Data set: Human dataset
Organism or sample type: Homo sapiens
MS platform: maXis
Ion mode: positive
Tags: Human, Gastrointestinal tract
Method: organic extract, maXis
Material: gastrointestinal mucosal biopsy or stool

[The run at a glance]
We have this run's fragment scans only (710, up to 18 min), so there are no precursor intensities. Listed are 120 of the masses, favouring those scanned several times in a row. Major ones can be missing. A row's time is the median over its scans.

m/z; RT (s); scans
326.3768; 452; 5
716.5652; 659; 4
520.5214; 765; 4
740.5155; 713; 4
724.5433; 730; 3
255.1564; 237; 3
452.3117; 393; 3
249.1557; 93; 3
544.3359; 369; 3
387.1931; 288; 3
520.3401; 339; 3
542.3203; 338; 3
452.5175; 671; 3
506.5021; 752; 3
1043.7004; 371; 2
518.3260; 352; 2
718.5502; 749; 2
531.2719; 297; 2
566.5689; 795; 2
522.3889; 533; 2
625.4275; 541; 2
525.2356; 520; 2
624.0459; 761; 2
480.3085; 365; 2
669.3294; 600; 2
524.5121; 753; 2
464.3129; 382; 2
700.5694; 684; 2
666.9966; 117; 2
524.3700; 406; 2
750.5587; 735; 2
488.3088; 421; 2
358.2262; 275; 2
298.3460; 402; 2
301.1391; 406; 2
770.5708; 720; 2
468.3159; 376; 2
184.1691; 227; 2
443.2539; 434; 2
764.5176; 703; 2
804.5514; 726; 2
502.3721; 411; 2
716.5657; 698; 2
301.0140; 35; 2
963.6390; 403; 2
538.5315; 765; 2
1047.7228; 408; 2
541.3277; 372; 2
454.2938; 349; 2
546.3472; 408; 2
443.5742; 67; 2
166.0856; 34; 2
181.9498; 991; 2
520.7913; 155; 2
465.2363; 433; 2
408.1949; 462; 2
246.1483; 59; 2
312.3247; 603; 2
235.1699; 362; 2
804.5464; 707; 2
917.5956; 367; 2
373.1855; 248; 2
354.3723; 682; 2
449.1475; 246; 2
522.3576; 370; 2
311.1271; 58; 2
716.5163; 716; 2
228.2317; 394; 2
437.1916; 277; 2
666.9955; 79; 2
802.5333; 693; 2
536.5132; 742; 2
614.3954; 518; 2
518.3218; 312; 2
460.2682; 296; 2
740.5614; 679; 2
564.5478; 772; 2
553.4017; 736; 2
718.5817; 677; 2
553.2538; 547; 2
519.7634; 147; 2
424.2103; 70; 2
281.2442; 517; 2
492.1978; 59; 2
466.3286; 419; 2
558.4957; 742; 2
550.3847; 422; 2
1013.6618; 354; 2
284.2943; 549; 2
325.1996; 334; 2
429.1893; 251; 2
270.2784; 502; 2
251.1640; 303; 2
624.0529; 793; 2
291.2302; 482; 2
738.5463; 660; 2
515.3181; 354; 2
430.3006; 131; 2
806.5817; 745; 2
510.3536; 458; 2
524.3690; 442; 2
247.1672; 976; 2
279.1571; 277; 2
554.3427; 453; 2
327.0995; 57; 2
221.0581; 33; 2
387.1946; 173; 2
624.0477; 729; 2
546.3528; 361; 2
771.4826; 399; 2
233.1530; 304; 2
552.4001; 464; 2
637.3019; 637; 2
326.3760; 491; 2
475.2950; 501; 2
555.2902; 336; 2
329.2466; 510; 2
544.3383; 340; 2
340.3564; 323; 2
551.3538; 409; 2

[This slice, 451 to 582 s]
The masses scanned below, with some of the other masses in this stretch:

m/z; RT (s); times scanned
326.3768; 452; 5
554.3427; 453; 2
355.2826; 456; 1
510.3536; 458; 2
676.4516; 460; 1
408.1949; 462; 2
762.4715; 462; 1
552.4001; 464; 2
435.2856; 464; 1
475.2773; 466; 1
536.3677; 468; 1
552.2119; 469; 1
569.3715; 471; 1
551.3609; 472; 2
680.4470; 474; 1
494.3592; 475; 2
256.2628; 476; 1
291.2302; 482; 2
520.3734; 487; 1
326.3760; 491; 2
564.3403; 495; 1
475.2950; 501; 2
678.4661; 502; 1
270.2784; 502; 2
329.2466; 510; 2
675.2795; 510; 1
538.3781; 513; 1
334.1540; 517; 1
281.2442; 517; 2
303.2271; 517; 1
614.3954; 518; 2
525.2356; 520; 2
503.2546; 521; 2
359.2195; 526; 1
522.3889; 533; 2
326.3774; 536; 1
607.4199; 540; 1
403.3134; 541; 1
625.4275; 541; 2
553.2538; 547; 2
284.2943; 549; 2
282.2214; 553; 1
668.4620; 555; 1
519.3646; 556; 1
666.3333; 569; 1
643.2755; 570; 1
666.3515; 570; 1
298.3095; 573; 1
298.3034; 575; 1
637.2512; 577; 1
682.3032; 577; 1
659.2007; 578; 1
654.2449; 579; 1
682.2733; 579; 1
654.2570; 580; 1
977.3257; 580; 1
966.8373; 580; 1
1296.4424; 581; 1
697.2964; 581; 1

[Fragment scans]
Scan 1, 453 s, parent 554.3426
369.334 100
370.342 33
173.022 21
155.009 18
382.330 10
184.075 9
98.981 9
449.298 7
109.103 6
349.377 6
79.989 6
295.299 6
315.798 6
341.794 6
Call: The ion is C26H53NO9P+. (p = 1.00). Likely class: Glycerophospholipids.
Peaks:
- 155.009 C3H8O5P+
- 184.075 C12H10NO+
- 295.299 C20H39O+
- 369.334 C23H45O3+
- 382.330 C23H44NO3+
- 449.298 C23H46O6P+

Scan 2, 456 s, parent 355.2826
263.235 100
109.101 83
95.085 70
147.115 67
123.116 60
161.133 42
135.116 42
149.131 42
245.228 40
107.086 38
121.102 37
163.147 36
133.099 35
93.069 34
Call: Likely formula C21H38O4 ([M+H]+, ion C21H39O4+). (p = 0.97). Likely class: Fatty Acyls.
Peaks:
- 93.069 C7H9+
- 95.085 C7H11+
- 107.086 C8H11+
- 109.101 C8H13+
- 121.102 C9H13+
- 123.116 C9H15+
- 135.116 C10H15+
- 147.115 C11H15+
- 149.131 C11H17+
- 161.133 C12H17+
- 163.147 C12H19+
- 263.235 C18H31O+ loss of C3H8O3

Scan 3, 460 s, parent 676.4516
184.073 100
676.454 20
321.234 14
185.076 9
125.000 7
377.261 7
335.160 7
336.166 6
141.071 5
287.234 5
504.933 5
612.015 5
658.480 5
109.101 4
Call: Best ion formula, uncertain: C35H67NO9P+.
Peaks:
- 109.101 C8H13+
- 125.000 C2H6O4P+
- 141.071 C11H9+
- 184.073 C5H15NO4P+
- 287.234 C20H31O+
- 676.454 precursor

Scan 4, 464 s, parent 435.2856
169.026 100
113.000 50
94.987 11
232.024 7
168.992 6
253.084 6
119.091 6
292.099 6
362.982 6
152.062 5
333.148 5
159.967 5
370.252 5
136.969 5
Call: Best ion formula, uncertain: C22H44O6P+. This scan alone may not settle the call. (p = 0.69).
Peaks:
- 113.000 CH6O4P+
- 169.026 C4H10O5P+
- 253.084 C9H18O6P+

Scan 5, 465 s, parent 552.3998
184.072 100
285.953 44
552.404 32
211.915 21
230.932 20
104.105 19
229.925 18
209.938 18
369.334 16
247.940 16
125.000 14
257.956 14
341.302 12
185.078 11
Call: Likely the lipid LPC 20:0 (C28H58NO7P, [M+H]+).

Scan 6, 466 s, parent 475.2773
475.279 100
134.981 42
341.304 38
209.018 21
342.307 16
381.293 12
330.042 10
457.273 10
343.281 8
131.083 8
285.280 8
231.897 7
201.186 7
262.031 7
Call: Likely formula C22H45O7P ([M+Na]+, ion C22H45NaO7P+).

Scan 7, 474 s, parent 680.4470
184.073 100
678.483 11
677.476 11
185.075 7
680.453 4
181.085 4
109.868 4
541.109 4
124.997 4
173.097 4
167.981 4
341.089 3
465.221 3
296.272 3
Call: Best ion formula, uncertain: C34H67NO10P+. (p = 0.76).
Peaks:
- 181.085 C10H13O3+
- 184.073 C5H15NO4P+
- 680.453 precursor

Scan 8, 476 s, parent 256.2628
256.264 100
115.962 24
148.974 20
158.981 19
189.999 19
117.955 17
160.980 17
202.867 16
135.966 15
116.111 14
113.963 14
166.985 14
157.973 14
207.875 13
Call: Best ion formula, uncertain: C16H34NO+. This scan alone may not settle the call. Much of the strong signal is not assigned to this ion.

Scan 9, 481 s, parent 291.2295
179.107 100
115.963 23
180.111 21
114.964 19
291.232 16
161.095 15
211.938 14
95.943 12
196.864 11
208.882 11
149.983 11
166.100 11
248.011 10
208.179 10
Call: The ion is C19H31O2+. This scan alone may not settle the call.

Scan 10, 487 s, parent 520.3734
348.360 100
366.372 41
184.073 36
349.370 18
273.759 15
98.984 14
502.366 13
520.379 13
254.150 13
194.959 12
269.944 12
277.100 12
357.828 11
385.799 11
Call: Best ion formula, uncertain: C27H55NO6P+. (p = 0.54).
Peaks:
- 98.984 H4O4P+
- 184.073 C5H15NO4P+
- 254.150 C10H25NO4P+
- 348.360 C24H46N+
- 366.372 C24H48NO+
- 502.366 C27H53NO5P+ loss of H2O
- 520.379 precursor

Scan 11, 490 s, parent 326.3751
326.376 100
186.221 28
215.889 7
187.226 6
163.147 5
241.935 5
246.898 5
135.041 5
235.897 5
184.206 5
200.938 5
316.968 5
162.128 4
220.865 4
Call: Best ion formula, uncertain: C22H48N+. This scan alone may not settle the call.

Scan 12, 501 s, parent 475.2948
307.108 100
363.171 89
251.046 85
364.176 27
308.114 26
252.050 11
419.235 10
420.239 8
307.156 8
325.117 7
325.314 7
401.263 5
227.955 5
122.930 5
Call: Likely formula C28H43O4P ([M+H]+, ion C28H44O4P+). (p = 0.86). Likely class: Organic phosphoric acids and derivatives.
Candidates for C28H43O4P [M+H]+, with the chance of each:
- bis(2,4-ditert-butylphenyl) hydrogen phosphate, CC(C)(C)c1ccc(OP(=O)(O)Oc2ccc(C(C)(C)C)cc2C(C)(C)C)c(C(C)(C)C)c1: 39%
- other: 61%
Peaks:
- 251.046 C12H12O4P+
- 307.108 C16H20O4P+
- 363.171 C20H28O4P+
- 419.235 C24H36O4P+ loss of C4H8

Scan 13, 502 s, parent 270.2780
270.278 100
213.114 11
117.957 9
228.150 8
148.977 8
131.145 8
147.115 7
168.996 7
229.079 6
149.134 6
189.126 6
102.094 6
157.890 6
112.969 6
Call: Best ion formula, uncertain: C17H36NO+. This scan alone may not settle the call.

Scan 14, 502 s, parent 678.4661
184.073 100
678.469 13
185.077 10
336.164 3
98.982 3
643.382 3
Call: Likely formula C35H68NO9P ([M+H]+, ion C35H69NO9P+). (p = 0.73). Likely class: Glycerophospholipids.
Peaks:
- 184.073 C5H15NO4P+
- 678.469 precursor

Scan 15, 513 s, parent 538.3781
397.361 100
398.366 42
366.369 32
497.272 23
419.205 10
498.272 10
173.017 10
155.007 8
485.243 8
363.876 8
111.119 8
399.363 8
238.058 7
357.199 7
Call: Losses from the precursor: C2H8NO4P to 397.361.

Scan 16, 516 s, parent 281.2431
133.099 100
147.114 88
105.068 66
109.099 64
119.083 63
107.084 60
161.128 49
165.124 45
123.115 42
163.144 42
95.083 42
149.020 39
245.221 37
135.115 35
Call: Losses from the precursor: 2 H2O to 245.221.

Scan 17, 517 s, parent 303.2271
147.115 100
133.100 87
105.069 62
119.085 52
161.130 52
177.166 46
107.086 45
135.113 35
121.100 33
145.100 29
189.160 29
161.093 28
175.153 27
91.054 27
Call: Best ion formula, uncertain: C18H32NaO2+. This ion alone may not settle the call. (p = 0.79).
Peaks:
- 91.054 C7H7+
- 105.069 C8H9+
- 107.086 C8H11+
- 119.085 C9H11+
- 121.100 C9H13+
- 145.100 C11H13+
- 161.093 C9H14NaO+

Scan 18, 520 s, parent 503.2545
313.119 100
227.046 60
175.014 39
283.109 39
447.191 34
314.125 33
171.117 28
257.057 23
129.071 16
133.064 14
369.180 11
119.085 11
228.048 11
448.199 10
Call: Best ion formula, uncertain: C28H40O6P+. (p = 0.52).
Peaks:
- 119.085 C9H11+
- 133.064 C9H9O+
- 171.117 C13H15+
- 175.014 C6H8O4P+
- 227.046 C10H12O4P+
- 257.057 C11H14O5P+
- 283.109 C14H20O4P+
- 313.119 C15H22O5P+
- 369.180 C19H30O5P+
- 447.191 C24H32O6P+ loss of C4H8

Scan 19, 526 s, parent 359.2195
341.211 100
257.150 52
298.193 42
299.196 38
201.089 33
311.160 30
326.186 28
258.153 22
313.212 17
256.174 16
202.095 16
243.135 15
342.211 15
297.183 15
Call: Likely formula C22H30O4 ([M+H]+, ion C22H31O4+). Much of the strong signal is not assigned to this ion.

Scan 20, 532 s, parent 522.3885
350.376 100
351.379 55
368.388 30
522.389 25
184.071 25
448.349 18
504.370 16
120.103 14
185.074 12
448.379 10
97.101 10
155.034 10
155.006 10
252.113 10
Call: A weak lead: LPE O-22:1, C27H56NO6P, [M+H]+.

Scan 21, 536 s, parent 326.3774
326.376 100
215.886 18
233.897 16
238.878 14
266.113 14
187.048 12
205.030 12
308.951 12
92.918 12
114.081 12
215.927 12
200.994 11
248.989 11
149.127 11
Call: Best ion formula, uncertain: C22H48N+. Much of the strong signal is not assigned to this ion.

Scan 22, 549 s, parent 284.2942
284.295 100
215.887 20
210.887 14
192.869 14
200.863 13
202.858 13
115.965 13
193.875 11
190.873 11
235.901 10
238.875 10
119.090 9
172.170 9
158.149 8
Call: Best ion formula, uncertain: C18H38NO+. Much of the strong signal is not assigned to this ion.

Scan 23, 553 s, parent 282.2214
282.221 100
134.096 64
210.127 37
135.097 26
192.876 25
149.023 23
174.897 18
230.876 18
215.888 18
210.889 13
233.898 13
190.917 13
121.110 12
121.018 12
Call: Best ion formula, uncertain: C20H28N+. Much of the strong signal is not assigned to this ion.

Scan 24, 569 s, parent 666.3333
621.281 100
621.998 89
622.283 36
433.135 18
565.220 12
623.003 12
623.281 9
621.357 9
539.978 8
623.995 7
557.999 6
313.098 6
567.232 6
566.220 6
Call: Best ion formula, uncertain: C36H41FN9O3+. This scan alone may not settle the call. (p = 0.77)

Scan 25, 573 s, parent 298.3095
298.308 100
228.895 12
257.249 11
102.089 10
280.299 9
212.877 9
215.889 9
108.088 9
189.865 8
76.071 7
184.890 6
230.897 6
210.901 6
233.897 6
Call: Best ion formula, uncertain: C19H40NO+.

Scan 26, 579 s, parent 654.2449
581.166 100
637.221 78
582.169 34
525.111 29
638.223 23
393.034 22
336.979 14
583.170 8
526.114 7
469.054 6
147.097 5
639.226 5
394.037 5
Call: Losses from the precursor: NH3 to 637.221. Ranked ion formulas (unconfirmed): C33H40N3O9S+, score 0.34.

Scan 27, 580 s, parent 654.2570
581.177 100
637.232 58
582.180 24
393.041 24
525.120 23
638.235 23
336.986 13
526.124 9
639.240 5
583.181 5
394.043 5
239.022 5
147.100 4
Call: Losses from the precursor: NH3 to 637.232.

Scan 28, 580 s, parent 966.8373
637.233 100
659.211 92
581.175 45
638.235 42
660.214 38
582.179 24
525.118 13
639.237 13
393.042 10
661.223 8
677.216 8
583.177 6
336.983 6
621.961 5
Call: Best ion formula, uncertain: C62H112NO6+. This scan alone may not settle the call. Much of the strong signal is not assigned to this ion.

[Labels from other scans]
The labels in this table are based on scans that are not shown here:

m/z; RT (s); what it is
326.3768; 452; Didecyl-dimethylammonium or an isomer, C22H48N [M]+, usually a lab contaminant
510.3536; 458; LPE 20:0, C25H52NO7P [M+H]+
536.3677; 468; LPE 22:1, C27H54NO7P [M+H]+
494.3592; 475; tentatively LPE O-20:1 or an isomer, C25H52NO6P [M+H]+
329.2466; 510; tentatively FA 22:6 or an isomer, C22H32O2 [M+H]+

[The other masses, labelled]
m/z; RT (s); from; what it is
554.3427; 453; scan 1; C26H53NO9P+
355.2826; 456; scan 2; probably C21H38O4 [M+H]+
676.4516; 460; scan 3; tentatively C35H67NO9P+
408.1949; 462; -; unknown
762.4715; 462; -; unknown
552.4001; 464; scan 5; likely LPC 20:0, C28H58NO7P [M+H]+
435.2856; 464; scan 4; tentatively C22H44O6P+
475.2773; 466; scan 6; probably C22H45O7P [M+Na]+
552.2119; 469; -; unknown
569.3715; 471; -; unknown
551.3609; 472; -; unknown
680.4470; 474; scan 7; tentatively C34H67NO10P+
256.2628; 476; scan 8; tentatively C16H34NO+ (the spectrum may be mixed)
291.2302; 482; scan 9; probably C19H31O2+
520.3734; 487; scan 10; tentatively C27H55NO6P+
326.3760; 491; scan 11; tentatively C22H48N+
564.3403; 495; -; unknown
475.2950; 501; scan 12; probably C28H43O4P [M+H]+
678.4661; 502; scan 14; probably C35H68NO9P [M+H]+
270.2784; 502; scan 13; tentatively C17H36NO+
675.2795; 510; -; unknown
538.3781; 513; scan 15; unknown
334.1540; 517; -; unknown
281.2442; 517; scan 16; unknown
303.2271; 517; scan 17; tentatively C18H32NaO2+
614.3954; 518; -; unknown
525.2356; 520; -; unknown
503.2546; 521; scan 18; tentatively C28H40O6P+
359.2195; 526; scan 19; probably C22H30O4 [M+H]+ (the spectrum may be mixed)
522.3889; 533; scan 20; tentatively LPE O-22:1, C27H56NO6P [M+H]+
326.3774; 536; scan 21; tentatively C22H48N+ (the spectrum may be mixed)
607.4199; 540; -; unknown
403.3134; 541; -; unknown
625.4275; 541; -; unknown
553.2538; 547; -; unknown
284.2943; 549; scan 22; tentatively C18H38NO+ (the spectrum may be mixed)
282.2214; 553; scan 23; tentatively C20H28N+ (the spectrum may be mixed)
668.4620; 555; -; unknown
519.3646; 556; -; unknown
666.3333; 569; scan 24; tentatively C36H41FN9O3+
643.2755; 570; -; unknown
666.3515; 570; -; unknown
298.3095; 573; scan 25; tentatively C19H40NO+
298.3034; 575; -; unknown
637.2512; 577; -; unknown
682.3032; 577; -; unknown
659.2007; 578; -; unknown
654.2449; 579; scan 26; unknown
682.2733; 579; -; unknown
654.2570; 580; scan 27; unknown
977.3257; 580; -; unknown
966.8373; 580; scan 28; tentatively C62H112NO6+ (the spectrum may be mixed)
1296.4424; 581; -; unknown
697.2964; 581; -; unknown